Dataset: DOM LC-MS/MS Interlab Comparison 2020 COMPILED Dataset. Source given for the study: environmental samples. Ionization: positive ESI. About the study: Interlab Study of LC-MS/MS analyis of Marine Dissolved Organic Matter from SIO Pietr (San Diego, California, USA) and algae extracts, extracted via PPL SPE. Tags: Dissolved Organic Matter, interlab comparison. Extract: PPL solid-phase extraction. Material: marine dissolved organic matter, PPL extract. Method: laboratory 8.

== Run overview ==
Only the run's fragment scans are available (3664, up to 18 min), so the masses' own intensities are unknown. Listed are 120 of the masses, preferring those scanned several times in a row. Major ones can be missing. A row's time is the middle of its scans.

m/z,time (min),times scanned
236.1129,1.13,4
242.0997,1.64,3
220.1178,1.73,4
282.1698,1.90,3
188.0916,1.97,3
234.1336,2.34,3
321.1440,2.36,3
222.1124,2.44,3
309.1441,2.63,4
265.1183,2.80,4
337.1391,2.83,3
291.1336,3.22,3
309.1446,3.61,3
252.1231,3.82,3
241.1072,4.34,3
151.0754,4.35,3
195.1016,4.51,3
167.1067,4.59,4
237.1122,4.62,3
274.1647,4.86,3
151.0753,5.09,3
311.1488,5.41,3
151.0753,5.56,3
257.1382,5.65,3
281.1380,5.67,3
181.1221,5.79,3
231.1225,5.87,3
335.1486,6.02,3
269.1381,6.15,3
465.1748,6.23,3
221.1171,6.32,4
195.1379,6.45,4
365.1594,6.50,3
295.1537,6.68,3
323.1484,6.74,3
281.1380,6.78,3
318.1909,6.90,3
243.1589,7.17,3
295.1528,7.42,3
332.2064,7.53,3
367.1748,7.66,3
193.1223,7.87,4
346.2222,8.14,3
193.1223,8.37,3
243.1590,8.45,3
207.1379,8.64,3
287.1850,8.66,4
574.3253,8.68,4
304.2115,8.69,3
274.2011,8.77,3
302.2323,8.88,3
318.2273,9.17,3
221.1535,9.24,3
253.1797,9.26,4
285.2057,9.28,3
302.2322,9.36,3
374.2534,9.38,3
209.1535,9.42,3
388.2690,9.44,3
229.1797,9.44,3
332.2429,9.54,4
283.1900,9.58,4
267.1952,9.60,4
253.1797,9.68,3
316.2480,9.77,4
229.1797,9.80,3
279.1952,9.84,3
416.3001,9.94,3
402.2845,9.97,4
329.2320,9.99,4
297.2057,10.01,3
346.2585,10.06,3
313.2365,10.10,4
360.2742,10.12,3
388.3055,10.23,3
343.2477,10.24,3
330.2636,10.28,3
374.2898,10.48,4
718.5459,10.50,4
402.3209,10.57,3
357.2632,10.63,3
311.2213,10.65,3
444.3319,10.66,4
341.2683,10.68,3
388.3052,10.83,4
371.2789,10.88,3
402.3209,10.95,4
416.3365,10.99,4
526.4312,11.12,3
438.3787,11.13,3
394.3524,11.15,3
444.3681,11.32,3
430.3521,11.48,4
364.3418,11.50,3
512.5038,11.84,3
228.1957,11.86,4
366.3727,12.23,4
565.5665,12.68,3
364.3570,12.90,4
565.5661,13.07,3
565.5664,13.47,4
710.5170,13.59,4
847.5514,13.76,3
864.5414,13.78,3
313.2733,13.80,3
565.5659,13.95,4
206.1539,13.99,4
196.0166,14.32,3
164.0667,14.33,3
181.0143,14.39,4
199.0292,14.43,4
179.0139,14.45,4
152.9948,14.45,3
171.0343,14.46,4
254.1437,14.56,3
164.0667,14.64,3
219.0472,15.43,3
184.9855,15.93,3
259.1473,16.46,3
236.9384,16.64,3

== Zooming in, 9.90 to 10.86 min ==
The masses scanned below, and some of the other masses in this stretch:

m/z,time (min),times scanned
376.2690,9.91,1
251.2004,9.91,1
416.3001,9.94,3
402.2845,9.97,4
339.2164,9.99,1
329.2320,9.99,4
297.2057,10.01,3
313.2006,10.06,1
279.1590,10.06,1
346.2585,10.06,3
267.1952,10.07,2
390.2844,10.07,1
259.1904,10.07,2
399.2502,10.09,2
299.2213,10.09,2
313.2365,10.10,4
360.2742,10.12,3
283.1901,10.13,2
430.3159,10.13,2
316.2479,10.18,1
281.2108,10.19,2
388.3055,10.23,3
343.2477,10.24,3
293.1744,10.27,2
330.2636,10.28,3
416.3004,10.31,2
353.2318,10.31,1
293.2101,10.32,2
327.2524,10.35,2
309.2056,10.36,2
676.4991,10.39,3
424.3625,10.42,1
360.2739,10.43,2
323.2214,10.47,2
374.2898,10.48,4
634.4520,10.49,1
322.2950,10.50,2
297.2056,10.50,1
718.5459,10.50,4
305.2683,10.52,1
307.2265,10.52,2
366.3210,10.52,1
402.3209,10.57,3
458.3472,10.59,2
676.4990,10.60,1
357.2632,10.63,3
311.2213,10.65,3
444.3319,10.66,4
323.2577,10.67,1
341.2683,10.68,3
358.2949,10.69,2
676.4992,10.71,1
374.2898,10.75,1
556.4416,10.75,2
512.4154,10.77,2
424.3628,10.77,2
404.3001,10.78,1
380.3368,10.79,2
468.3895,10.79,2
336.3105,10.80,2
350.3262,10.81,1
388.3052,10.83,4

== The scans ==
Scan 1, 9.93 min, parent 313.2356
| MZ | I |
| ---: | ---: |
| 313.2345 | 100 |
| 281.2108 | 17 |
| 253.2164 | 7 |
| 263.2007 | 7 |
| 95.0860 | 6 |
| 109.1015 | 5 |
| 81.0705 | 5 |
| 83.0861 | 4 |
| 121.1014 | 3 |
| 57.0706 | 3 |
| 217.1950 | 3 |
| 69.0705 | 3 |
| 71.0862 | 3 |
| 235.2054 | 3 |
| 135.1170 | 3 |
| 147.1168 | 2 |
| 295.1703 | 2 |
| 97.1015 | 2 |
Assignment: Losses from the precursor: CH4O to 281.2108, C2H4O2 to 253.2164. Fragments with one fitting formula: 135.1170 C10H15+, 109.1015 C8H13+, 97.1015 C7H13+, 95.0860 C7H11+, 83.0861 C6H11+, 81.0705 C6H9+, 69.0705 C5H9+. Formula: undetermined. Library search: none.

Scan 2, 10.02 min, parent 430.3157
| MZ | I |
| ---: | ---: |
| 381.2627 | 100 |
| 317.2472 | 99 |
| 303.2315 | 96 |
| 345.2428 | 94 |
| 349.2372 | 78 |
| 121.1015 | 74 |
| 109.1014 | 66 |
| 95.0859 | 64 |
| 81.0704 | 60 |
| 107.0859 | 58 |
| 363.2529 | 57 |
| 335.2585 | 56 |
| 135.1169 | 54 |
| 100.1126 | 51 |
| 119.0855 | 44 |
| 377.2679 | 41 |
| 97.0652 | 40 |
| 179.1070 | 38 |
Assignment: Composition C23H44NO6+; not identified further.
Peak formulas, by exact mass:
363.2529 C22H35O4+
349.2372 C21H33O4+
345.2428 C22H33O3+
335.2585 C21H35O3+
303.2315 C20H31O2+
179.1070 C11H15O2+
135.1169 C10H15+
121.1015 C9H13+
119.0855 C9H11+
109.1014 C8H13+
107.0859 C8H11+
97.0652 C6H9O+
95.0859 C7H11+
81.0704 C6H9+

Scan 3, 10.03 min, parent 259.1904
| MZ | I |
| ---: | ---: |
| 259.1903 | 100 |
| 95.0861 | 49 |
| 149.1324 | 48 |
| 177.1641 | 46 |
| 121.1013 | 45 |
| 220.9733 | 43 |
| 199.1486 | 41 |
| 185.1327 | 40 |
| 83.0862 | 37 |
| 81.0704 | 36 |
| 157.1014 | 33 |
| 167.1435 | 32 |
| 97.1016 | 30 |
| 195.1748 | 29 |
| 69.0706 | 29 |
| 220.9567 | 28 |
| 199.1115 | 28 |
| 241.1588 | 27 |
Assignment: [M+H]+ of C14H26O4; a weak lead is Tetradecanedioic acid, O=C(O)CCCCCCCCCCCCC(=O)O or something close to it.
Peak formulas, by exact mass:
259.1903 precursor
195.1748 C13H23O+ (CH2O2 + H2O lost)
177.1641 C13H21+
167.1435 C11H19O+ (C3H8O3 lost)
157.1014 C12H13+
149.1324 C11H17+
121.1013 C9H13+
97.1016 C7H13+
95.0861 C7H11+
83.0862 C6H11+
81.0704 C6H9+
69.0706 C5H9+
Possible structures for C14H26O4 [M+H]+ (probability):
Tetradecanedioic acid, O=C(O)CCCCCCCCCCCCC(=O)O 0.25
other 0.75

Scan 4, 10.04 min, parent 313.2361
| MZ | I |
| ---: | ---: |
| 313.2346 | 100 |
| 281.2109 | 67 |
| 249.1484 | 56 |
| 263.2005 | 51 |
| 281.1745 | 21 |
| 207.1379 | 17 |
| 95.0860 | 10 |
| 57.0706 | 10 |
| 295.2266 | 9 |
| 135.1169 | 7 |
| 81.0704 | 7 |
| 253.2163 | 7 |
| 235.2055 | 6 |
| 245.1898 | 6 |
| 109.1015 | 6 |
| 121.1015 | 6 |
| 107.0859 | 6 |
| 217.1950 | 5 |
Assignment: Losses from the precursor: H2O to 295.2266, CH4O to 281.2109, C2H4O2 to 253.2163. Fragments with one fitting formula: 135.1169 C10H15+, 121.1015 C9H13+, 109.1015 C8H13+, 107.0859 C8H11+, 95.0860 C7H11+, 81.0704 C6H9+. Formula: undetermined. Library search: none.

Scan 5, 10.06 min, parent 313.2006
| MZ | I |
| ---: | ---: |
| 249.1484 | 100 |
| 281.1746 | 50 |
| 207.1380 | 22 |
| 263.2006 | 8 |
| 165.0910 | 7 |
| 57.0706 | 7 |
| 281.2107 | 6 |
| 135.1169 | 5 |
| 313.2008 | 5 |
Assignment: C17H29O5+; most likely C17H28O5 as [M+H]+. No structure assigned.
Peak formulas, by exact mass:
313.2008 precursor
281.1746 C16H25O4+ (CH4O lost)
249.1484 C15H21O3+
207.1380 C13H19O2+
165.0910 C10H13O2+
135.1169 C10H15+
57.0706 C4H9+

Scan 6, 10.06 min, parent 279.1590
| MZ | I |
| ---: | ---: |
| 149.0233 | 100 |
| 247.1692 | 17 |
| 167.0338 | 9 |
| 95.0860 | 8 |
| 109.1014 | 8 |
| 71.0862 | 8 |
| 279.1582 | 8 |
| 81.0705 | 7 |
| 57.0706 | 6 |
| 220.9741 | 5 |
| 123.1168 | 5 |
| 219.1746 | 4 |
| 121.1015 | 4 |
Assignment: C16H23O4+; most likely C16H22O4 as [M+H]+. No structure assigned. Class: Benzene and substituted derivatives.
Peak formulas, by exact mass:
279.1582 precursor
167.0338 C8H7O4+
149.0233 C8H5O3+
123.1168 C9H15+
121.1015 C9H13+
109.1014 C8H13+
95.0860 C7H11+
81.0705 C6H9+
71.0862 C5H11+
57.0706 C4H9+
Possible structures for C16H22O4 [M+H]+ (probability):
MEHP, CCCCC(CC)COC(=O)c1ccccc1C(=O)O 0.16
Dibutyl phthalate, CCCCOC(=O)c1ccccc1C(=O)OCCCC 0.09
Octyl hydrogen phthalate, CCCCCCCCOC(=O)c1ccccc1C(=O)O 0.08
2-octan-2-yloxycarbonylbenzoic acid, CCCCCCC(C)OC(=O)c1ccccc1C(=O)O 0.04
other 0.63

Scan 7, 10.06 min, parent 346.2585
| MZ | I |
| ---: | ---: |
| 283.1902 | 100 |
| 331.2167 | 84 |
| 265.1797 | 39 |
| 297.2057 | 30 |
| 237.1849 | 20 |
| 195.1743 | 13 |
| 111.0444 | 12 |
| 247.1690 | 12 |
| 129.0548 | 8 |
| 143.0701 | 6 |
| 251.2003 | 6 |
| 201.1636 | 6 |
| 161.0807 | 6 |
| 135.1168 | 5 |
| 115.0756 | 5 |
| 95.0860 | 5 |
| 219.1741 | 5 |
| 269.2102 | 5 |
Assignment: C18H36NO5+; most likely C18H32O5 as [M+NH4]+. No structure assigned.
Peak formulas, by exact mass:
297.2057 C17H29O4+
283.1902 C16H27O4+
265.1797 C16H25O3+
251.2003 C16H27O2+
247.1690 C16H23O2+
237.1849 C15H25O2+
219.1741 C15H23O+
201.1636 C15H21+
195.1743 C13H23O+
161.0807 C7H13O4+
143.0701 C7H11O3+
135.1168 C10H15+
129.0548 C6H9O3+
115.0756 C6H11O2+
111.0444 C6H7O2+
95.0860 C7H11+

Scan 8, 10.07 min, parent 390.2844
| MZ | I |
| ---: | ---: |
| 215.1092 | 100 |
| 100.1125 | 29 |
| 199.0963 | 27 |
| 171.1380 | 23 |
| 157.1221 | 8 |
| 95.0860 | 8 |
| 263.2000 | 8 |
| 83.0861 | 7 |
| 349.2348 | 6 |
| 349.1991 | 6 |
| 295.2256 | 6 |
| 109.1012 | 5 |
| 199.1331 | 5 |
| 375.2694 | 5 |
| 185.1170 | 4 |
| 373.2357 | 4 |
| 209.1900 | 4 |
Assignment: Composition C20H40NO6+; not identified further. A better scan would help confirm this.

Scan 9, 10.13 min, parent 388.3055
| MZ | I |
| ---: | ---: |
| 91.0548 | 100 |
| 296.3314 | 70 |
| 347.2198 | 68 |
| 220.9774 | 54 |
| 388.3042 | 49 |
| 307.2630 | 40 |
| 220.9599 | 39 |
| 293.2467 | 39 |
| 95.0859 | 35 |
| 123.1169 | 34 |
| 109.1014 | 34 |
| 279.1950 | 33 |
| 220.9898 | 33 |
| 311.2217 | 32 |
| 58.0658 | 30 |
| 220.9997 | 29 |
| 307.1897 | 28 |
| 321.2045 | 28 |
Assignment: Tentative composition C21H42NO5+. A better scan would help confirm this.
Peak formulas, by exact mass:
388.3042 precursor
311.2217 C18H31O4+
307.2630 C20H35O2+
123.1169 C9H15+
109.1014 C8H13+
95.0859 C7H11+
91.0548 C7H7+

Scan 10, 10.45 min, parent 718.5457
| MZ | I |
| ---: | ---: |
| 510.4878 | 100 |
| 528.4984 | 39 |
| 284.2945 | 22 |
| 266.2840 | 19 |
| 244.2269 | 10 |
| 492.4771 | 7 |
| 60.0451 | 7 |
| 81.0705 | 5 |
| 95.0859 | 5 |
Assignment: C39H76NO10+; most likely C39H75NO10 as [M+H]+. No structure assigned. Class: Sphingolipids.
Peak formulas, by exact mass:
528.4984 C32H66NO4+
510.4878 C32H64NO3+
492.4771 C32H62NO2+
284.2945 C18H38NO+
266.2840 C18H36N+
244.2269 C14H30NO2+
95.0859 C7H11+
81.0705 C6H9+
60.0451 C2H6NO+
Possible structures for C39H75NO10 [M+H]+ (probability):
CCCCCCCCCCCCCCCC(O)C(COC1OC(C(=O)OC)C(O)C(O)C1O)NC(=O)C(O)CCCCCCCCCCCC 0.16
other 0.84

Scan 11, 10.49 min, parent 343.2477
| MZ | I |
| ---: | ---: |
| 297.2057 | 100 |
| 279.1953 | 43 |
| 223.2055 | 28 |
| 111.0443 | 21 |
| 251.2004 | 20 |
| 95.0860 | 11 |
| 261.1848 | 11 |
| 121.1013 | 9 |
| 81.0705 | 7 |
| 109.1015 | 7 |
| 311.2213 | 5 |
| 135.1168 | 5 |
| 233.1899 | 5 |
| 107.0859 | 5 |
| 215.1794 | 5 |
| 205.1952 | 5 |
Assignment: C19H35O5+; most likely C19H34O5 as [M+H]+. No structure assigned. Class: Fatty Acyls.
Peak formulas, by exact mass:
297.2057 C17H29O4+ (C2H6O lost)
279.1953 C17H27O3+
261.1848 C17H25O2+
251.2004 C16H27O2+ (C3H8O3 lost)
233.1899 C16H25O+
223.2055 C15H27O+
215.1794 C16H23+
205.1952 C15H25+
135.1168 C10H15+
121.1013 C9H13+
111.0443 C6H7O2+
109.1015 C8H13+
107.0859 C8H11+
95.0860 C7H11+
81.0705 C6H9+

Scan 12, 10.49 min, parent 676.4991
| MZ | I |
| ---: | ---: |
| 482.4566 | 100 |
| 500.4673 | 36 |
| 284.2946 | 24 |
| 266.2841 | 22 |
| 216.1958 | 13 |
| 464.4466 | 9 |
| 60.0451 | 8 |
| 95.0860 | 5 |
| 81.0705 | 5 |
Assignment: C36H70NO10+; most likely C36H69NO10 as [M+H]+. No structure assigned.
Peak formulas, by exact mass:
500.4673 C30H62NO4+
482.4566 C30H60NO3+
464.4466 C30H58NO2+
284.2946 C18H38NO+
266.2841 C18H36N+
216.1958 C12H26NO2+
95.0860 C7H11+
81.0705 C6H9+
60.0451 C2H6NO+
Possible structures for C36H69NO10 [M+H]+ (probability):
CCCCCCCCCCCCCCCC(O)C(COC1OC(C(=O)O)C(O)C(O)C1O)NC(=O)C(O)CCCCCCCCCC (in silico) 0.19
other 0.81

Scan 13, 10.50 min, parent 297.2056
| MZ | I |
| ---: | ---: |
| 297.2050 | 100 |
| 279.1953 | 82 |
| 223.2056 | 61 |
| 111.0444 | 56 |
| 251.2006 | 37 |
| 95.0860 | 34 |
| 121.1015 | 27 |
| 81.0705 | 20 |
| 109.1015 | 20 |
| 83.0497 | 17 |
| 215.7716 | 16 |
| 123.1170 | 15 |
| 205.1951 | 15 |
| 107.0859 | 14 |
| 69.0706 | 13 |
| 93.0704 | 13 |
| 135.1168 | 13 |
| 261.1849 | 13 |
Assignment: Composition C17H29O4+; not identified further.
Peak formulas, by exact mass:
297.2050 precursor
279.1953 C17H27O3+ (H2O lost)
261.1849 C17H25O2+ (2 H2O lost)
251.2006 C16H27O2+ (CH2O2 lost)
223.2056 C15H27O+ (C2H2O3 lost)
205.1951 C15H25+ (C2H4O4 lost)
135.1168 C10H15+
123.1170 C9H15+
121.1015 C9H13+
111.0444 C6H7O2+
109.1015 C8H13+
107.0859 C8H11+
95.0860 C7H11+
93.0704 C7H9+
83.0497 C5H7O+
81.0705 C6H9+
69.0706 C5H9+

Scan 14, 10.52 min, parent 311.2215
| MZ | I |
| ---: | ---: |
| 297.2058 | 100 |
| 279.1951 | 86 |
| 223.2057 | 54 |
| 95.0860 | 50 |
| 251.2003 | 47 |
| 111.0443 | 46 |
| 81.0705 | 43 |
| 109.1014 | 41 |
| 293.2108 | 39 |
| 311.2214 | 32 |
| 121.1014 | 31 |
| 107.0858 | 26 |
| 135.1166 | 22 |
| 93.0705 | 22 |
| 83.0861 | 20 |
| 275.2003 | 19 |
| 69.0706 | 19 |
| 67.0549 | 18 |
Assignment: Composition C18H31O4+; not identified further.
Peak formulas, by exact mass:
311.2214 precursor
297.2058 C17H29O4+ (CH2 lost)
293.2108 C18H29O3+ (H2O lost)
279.1951 C17H27O3+ (CH4O lost)
275.2003 C18H27O2+ (2 H2O lost)
251.2003 C16H27O2+ (C2H4O2 lost)
223.2057 C15H27O+ (C3H4O3 lost)
135.1166 C10H15+
121.1014 C9H13+
111.0443 C6H7O2+
109.1014 C8H13+
107.0858 C8H11+
95.0860 C7H11+
93.0705 C7H9+
83.0861 C6H11+
81.0705 C6H9+
69.0706 C5H9+
67.0549 C5H7+

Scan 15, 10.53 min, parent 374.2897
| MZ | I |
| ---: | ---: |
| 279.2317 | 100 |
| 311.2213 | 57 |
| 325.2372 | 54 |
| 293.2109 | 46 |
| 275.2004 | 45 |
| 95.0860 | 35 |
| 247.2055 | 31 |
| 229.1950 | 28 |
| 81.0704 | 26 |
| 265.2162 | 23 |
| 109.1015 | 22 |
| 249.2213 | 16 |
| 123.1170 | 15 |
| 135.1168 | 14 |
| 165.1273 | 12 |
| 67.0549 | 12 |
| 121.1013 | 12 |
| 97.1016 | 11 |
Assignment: C20H40NO5+; most likely C20H36O5 as [M+NH4]+. No structure assigned.
Peak formulas, by exact mass:
325.2372 C19H33O4+
293.2109 C18H29O3+
279.2317 C18H31O2+
275.2004 C18H27O2+
265.2162 C17H29O2+
249.2213 C17H29O+
247.2055 C17H27O+
229.1950 C17H25+
165.1273 C11H17O+
135.1168 C10H15+
123.1170 C9H15+
121.1013 C9H13+
109.1015 C8H13+
97.1016 C7H13+
95.0860 C7H11+
81.0704 C6H9+
67.0549 C5H7+

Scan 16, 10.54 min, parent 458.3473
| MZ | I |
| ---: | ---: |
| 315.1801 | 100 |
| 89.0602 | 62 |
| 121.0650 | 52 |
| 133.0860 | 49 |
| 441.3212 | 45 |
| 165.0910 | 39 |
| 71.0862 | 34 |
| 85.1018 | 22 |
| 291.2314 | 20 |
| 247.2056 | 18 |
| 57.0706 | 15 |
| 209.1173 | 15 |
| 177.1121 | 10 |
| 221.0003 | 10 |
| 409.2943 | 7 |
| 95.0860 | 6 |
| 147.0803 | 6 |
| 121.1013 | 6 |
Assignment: Composition C25H48NO6+; not identified further. Class: Benzene and substituted derivatives.
Peak formulas, by exact mass:
441.3212 C25H45O6+ (NH3 lost)
315.1801 C16H27O6+
247.2056 C17H27O+
209.1173 C12H17O3+
165.0910 C10H13O2+
147.0803 C10H11O+
121.1013 C9H13+
121.0650 C8H9O+
95.0860 C7H11+
85.1018 C6H13+
71.0862 C5H11+
57.0706 C4H9+

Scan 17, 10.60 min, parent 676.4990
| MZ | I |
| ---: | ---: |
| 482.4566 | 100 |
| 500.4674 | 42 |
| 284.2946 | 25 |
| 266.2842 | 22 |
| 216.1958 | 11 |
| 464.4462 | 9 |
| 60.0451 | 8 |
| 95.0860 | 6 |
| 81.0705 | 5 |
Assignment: C36H70NO10+; most likely C36H69NO10 as [M+H]+. No structure assigned.
Peak formulas, by exact mass:
500.4674 C30H62NO4+
482.4566 C30H60NO3+
464.4462 C30H58NO2+
284.2946 C18H38NO+
266.2842 C18H36N+
216.1958 C12H26NO2+
95.0860 C7H11+
81.0705 C6H9+
60.0451 C2H6NO+
Possible structures for C36H69NO10 [M+H]+ (probability):
CCCCCCCCCCCCCCCC(O)C(COC1OC(C(=O)O)C(O)C(O)C1O)NC(=O)C(O)CCCCCCCCCC (in silico) 0.19
other 0.81

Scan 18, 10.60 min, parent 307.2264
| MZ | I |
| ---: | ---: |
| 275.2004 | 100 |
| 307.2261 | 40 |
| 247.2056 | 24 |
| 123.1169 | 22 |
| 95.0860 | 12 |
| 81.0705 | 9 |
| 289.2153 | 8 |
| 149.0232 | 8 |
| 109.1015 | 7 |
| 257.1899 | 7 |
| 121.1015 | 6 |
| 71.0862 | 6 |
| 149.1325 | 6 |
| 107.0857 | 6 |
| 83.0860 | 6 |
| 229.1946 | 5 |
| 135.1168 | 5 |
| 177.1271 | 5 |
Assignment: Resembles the [M+H-2H2O]+ spectrum of FA 18:2;O3 (m/z 293.2111); the precursor differs by +CH2. Ion formula C19H31O3+. The formula is firmer than the structure.
Peak formulas, by exact mass:
307.2261 precursor
275.2004 C18H27O2+ (CH4O lost)
257.1899 C18H25O+
247.2056 C17H27O+ (C2H4O2 lost)
177.1271 C12H17O+
149.1325 C11H17+
135.1168 C10H15+
123.1169 C9H15+
121.1015 C9H13+
109.1015 C8H13+
107.0857 C8H11+
95.0860 C7H11+
83.0860 C6H11+
81.0705 C6H9+

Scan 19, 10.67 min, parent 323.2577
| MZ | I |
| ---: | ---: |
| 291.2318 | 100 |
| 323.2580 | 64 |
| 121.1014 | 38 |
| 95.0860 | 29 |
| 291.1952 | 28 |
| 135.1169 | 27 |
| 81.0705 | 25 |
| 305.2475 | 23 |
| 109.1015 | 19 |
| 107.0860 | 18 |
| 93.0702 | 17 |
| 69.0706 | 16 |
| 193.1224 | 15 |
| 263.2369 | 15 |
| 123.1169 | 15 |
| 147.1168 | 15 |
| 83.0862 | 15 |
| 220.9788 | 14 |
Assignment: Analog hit: FA 18:1;O methyl ester | [M+H-H2O]+ | delta +27.9949 | +CO. That gives C20H35O3+. The scaffold is a hypothesis.
Peak formulas, by exact mass:
323.2580 precursor
291.2318 C19H31O2+ (CH4O lost)
263.2369 C18H31O+ (C2H4O2 lost)
193.1224 C12H17O2+
147.1168 C11H15+
135.1169 C10H15+
123.1169 C9H15+
121.1014 C9H13+
109.1015 C8H13+
107.0860 C8H11+
95.0860 C7H11+
93.0702 C7H9+
83.0862 C6H11+
81.0705 C6H9+
69.0706 C5H9+

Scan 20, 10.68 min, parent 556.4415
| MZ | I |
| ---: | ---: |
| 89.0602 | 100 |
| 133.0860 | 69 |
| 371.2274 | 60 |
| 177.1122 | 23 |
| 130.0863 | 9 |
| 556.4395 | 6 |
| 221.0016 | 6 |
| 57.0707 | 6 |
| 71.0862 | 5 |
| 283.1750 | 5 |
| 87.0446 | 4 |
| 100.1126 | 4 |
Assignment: Composition C28H62NO9+; not identified further. Class: Organooxygen compounds.
Peak formulas, by exact mass:
556.4395 precursor
371.2274 C16H35O9+
283.1750 C12H27O7+
177.1122 C8H17O4+
133.0860 C6H13O3+
89.0602 C4H9O2+
87.0446 C4H7O2+
71.0862 C5H11+
57.0707 C4H9+

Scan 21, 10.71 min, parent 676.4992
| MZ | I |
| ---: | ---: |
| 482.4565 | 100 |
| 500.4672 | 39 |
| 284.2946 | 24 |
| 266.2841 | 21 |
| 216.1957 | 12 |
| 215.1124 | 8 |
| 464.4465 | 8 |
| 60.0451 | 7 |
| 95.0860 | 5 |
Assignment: C36H70NO10+; most likely C36H69NO10 as [M+H]+. No structure assigned.
Peak formulas, by exact mass:
500.4672 C30H62NO4+
482.4565 C30H60NO3+
464.4465 C30H58NO2+
284.2946 C18H38NO+
266.2841 C18H36N+
216.1957 C12H26NO2+
95.0860 C7H11+
60.0451 C2H6NO+
Possible structures for C36H69NO10 [M+H]+ (probability):
CCCCCCCCCCCCCCCC(O)C(COC1OC(C(=O)O)C(O)C(O)C1O)NC(=O)C(O)CCCCCCCCCC (in silico) 0.19
other 0.81

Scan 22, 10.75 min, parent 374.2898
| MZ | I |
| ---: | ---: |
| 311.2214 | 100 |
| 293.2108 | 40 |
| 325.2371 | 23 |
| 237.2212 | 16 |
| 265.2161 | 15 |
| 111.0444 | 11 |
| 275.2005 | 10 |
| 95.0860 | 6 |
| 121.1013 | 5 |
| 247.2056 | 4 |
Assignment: C20H40NO5+; most likely C20H36O5 as [M+NH4]+. No structure assigned.
Peak formulas, by exact mass:
325.2371 C19H33O4+
311.2214 C18H31O4+
293.2108 C18H29O3+
275.2005 C18H27O2+
265.2161 C17H29O2+
247.2056 C17H27O+
237.2212 C16H29O+
121.1013 C9H13+
111.0444 C6H7O2+
95.0860 C7H11+

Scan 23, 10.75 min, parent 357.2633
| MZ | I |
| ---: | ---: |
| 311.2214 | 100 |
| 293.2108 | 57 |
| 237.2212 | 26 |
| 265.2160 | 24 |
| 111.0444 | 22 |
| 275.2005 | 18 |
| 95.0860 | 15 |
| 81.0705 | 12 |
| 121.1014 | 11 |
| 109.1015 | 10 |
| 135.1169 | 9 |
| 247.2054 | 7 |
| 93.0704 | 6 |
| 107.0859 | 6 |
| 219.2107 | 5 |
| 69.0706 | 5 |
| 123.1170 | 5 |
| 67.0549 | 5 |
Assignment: C20H37O5+; most likely C20H36O5 as [M+H]+. No structure assigned.
Peak formulas, by exact mass:
311.2214 C18H31O4+ (C2H6O lost)
293.2108 C18H29O3+
275.2005 C18H27O2+
265.2160 C17H29O2+ (C3H8O3 lost)
247.2054 C17H27O+
237.2212 C16H29O+
219.2107 C16H27+
135.1169 C10H15+
123.1170 C9H15+
121.1014 C9H13+
111.0444 C6H7O2+
109.1015 C8H13+
107.0859 C8H11+
95.0860 C7H11+
93.0704 C7H9+
81.0705 C6H9+
69.0706 C5H9+
67.0549 C5H7+

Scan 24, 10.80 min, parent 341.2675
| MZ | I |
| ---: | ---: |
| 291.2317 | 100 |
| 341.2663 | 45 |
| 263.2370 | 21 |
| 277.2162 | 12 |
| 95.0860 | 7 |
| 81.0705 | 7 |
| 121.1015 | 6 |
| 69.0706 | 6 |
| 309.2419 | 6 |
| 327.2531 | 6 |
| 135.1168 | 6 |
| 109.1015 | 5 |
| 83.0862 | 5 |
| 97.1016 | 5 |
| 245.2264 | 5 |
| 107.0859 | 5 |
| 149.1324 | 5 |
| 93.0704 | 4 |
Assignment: C20H37O4+; most likely C20H36O4 as [M+H]+. No structure assigned.
Peak formulas, by exact mass:
341.2663 precursor
327.2531 C19H35O4+ (CH2 lost)
291.2317 C19H31O2+
277.2162 C18H29O2+
263.2370 C18H31O+ (C2H6O3 lost)
245.2264 C18H29+
149.1324 C11H17+
135.1168 C10H15+
121.1015 C9H13+
109.1015 C8H13+
107.0859 C8H11+
97.1016 C7H13+
95.0860 C7H11+
93.0704 C7H9+
83.0862 C6H11+
81.0705 C6H9+
69.0706 C5H9+

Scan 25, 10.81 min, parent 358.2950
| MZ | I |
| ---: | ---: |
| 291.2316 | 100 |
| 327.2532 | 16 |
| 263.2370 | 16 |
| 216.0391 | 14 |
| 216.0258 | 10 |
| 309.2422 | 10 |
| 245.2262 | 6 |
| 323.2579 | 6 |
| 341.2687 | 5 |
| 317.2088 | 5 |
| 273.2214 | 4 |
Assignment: Appears at about the same time as scan 24, and together they fit one molecule, C20H36O4, as [M+H]+ there and [M+NH4]+ here. Tentatively the lipid FA 19:2;O2 methyl ester (C20H36O4, [M+NH4]+).
Peak formulas, by exact mass:
341.2687 C20H37O4+ (NH3 lost)
327.2532 C19H35O4+ (CH5N lost)
323.2579 C20H35O3+ (H2O + NH3 lost)
309.2422 C19H33O3+
291.2316 C19H31O2+
273.2214 C19H29O+
263.2370 C18H31O+
245.2262 C18H29+

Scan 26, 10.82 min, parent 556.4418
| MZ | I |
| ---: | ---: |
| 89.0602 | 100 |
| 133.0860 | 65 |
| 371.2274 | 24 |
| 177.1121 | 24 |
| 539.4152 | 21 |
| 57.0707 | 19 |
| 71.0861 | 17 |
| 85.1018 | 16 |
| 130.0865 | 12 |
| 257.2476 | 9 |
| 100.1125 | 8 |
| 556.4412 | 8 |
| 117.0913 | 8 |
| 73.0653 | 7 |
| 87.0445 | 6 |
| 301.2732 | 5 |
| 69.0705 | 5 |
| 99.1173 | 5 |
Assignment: Composition C28H62NO9+; not identified further. Class: Organooxygen compounds.
Peak formulas, by exact mass:
556.4412 precursor
539.4152 C28H59O9+ (NH3 lost)
371.2274 C16H35O9+
257.2476 C16H33O2+
177.1121 C8H17O4+
133.0860 C6H13O3+
117.0913 C6H13O2+
99.1173 C7H15+
89.0602 C4H9O2+
87.0445 C4H7O2+
85.1018 C6H13+
73.0653 C4H9O+
71.0861 C5H11+
69.0705 C5H9+
57.0707 C4H9+

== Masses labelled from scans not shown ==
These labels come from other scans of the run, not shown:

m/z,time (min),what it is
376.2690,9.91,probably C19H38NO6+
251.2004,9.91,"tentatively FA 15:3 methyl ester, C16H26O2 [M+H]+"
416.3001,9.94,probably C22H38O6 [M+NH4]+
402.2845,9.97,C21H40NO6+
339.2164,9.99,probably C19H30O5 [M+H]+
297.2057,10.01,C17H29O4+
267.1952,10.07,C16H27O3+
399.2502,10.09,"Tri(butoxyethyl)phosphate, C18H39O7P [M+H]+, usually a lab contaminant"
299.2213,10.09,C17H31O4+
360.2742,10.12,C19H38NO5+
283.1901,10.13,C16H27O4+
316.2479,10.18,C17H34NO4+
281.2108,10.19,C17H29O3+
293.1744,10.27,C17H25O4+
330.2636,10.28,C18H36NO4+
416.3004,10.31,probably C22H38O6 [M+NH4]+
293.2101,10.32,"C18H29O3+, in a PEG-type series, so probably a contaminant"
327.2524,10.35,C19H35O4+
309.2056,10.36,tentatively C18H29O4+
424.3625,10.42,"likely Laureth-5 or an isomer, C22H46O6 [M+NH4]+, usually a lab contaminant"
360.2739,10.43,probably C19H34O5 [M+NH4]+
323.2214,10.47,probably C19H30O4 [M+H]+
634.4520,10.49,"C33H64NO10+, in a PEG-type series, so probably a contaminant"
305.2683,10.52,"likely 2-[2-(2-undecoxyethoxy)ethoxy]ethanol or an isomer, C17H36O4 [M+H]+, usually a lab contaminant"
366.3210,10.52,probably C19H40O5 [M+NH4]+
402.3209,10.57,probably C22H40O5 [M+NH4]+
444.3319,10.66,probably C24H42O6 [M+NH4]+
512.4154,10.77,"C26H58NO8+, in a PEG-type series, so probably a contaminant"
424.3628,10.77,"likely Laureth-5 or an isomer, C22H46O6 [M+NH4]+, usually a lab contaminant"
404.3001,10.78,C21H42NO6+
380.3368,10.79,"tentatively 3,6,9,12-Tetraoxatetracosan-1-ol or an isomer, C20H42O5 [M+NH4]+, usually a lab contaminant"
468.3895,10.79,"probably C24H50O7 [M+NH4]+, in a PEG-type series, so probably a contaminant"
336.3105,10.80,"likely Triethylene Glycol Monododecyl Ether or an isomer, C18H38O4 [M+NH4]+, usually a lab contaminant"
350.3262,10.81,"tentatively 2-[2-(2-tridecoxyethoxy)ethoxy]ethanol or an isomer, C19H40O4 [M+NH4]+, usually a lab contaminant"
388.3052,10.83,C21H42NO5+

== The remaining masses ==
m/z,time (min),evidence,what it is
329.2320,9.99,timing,probably [M+H]+ of the molecule that gives 346.2585 (C18H32O5)
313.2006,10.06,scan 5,probably C17H28O5 [M+H]+
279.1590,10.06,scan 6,probably C16H22O4 [M+H]+
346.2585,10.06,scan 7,probably C18H32O5 [M+NH4]+
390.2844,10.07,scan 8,probably C20H40NO6+
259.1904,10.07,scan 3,"tentatively Tetradecanedioic acid or an isomer, C14H26O4 [M+H]+"
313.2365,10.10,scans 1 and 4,unknown
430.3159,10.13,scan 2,C23H44NO6+
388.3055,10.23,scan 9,tentatively C21H42NO5+
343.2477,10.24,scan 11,probably C19H34O5 [M+H]+
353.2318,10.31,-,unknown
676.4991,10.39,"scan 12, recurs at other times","probably C36H69NO10 [M+H]+ (perhaps background, or a peak's tail)"
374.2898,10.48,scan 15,probably C20H36O5 [M+NH4]+
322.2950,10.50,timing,"probably [M+NH4]+ of the molecule that gives 305.2683 (likely 2-[2-(2-undecoxyethoxy)ethoxy]ethanol or an isomer), usually a lab contaminant"
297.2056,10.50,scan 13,C17H29O4+
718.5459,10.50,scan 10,probably C39H75NO10 [M+H]+
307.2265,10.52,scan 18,C19H31O3+
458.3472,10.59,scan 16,"C25H48NO6+, in a PEG-type series, so probably a contaminant"
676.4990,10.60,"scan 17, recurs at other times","probably C36H69NO10 [M+H]+ (perhaps background, or a peak's tail)"
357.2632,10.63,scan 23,probably C20H36O5 [M+H]+
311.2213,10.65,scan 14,C18H31O4+
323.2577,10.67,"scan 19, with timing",probably [M+H-H2O]+ of the molecule that gives 358.2949 (tentatively FA 19:2;O2 methyl ester)
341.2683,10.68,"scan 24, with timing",probably [M+H]+ of the molecule that gives 358.2949 (tentatively FA 19:2;O2 methyl ester)
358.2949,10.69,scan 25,"tentatively FA 19:2;O2 methyl ester, C20H36O4 [M+NH4]+"
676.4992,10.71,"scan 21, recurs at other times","probably C36H69NO10 [M+H]+ (perhaps background, or a peak's tail)"
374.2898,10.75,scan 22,probably C20H36O5 [M+NH4]+
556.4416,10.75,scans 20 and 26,"C28H62NO9+, in a PEG-type series, so probably a contaminant"

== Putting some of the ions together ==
- At 10.06 min, 2 masses probably come from one molecule, C18H32O5: 346.2585 [M+NH4]+ and 329.2320 [M+H]+.
- At 10.52 min, 2 masses probably come from one molecule, likely 2-[2-(2-undecoxyethoxy)ethoxy]ethanol or an isomer (C17H36O4), usually a lab contaminant: 305.2683 [M+H]+ and 322.2950 [M+NH4]+.
- At 10.69 min, 3 masses probably come from one molecule, tentatively FA 19:2;O2 methyl ester (C20H36O4): 358.2949 [M+NH4]+, 341.2683 [M+H]+ and 323.2577 [M+H-H2O]+.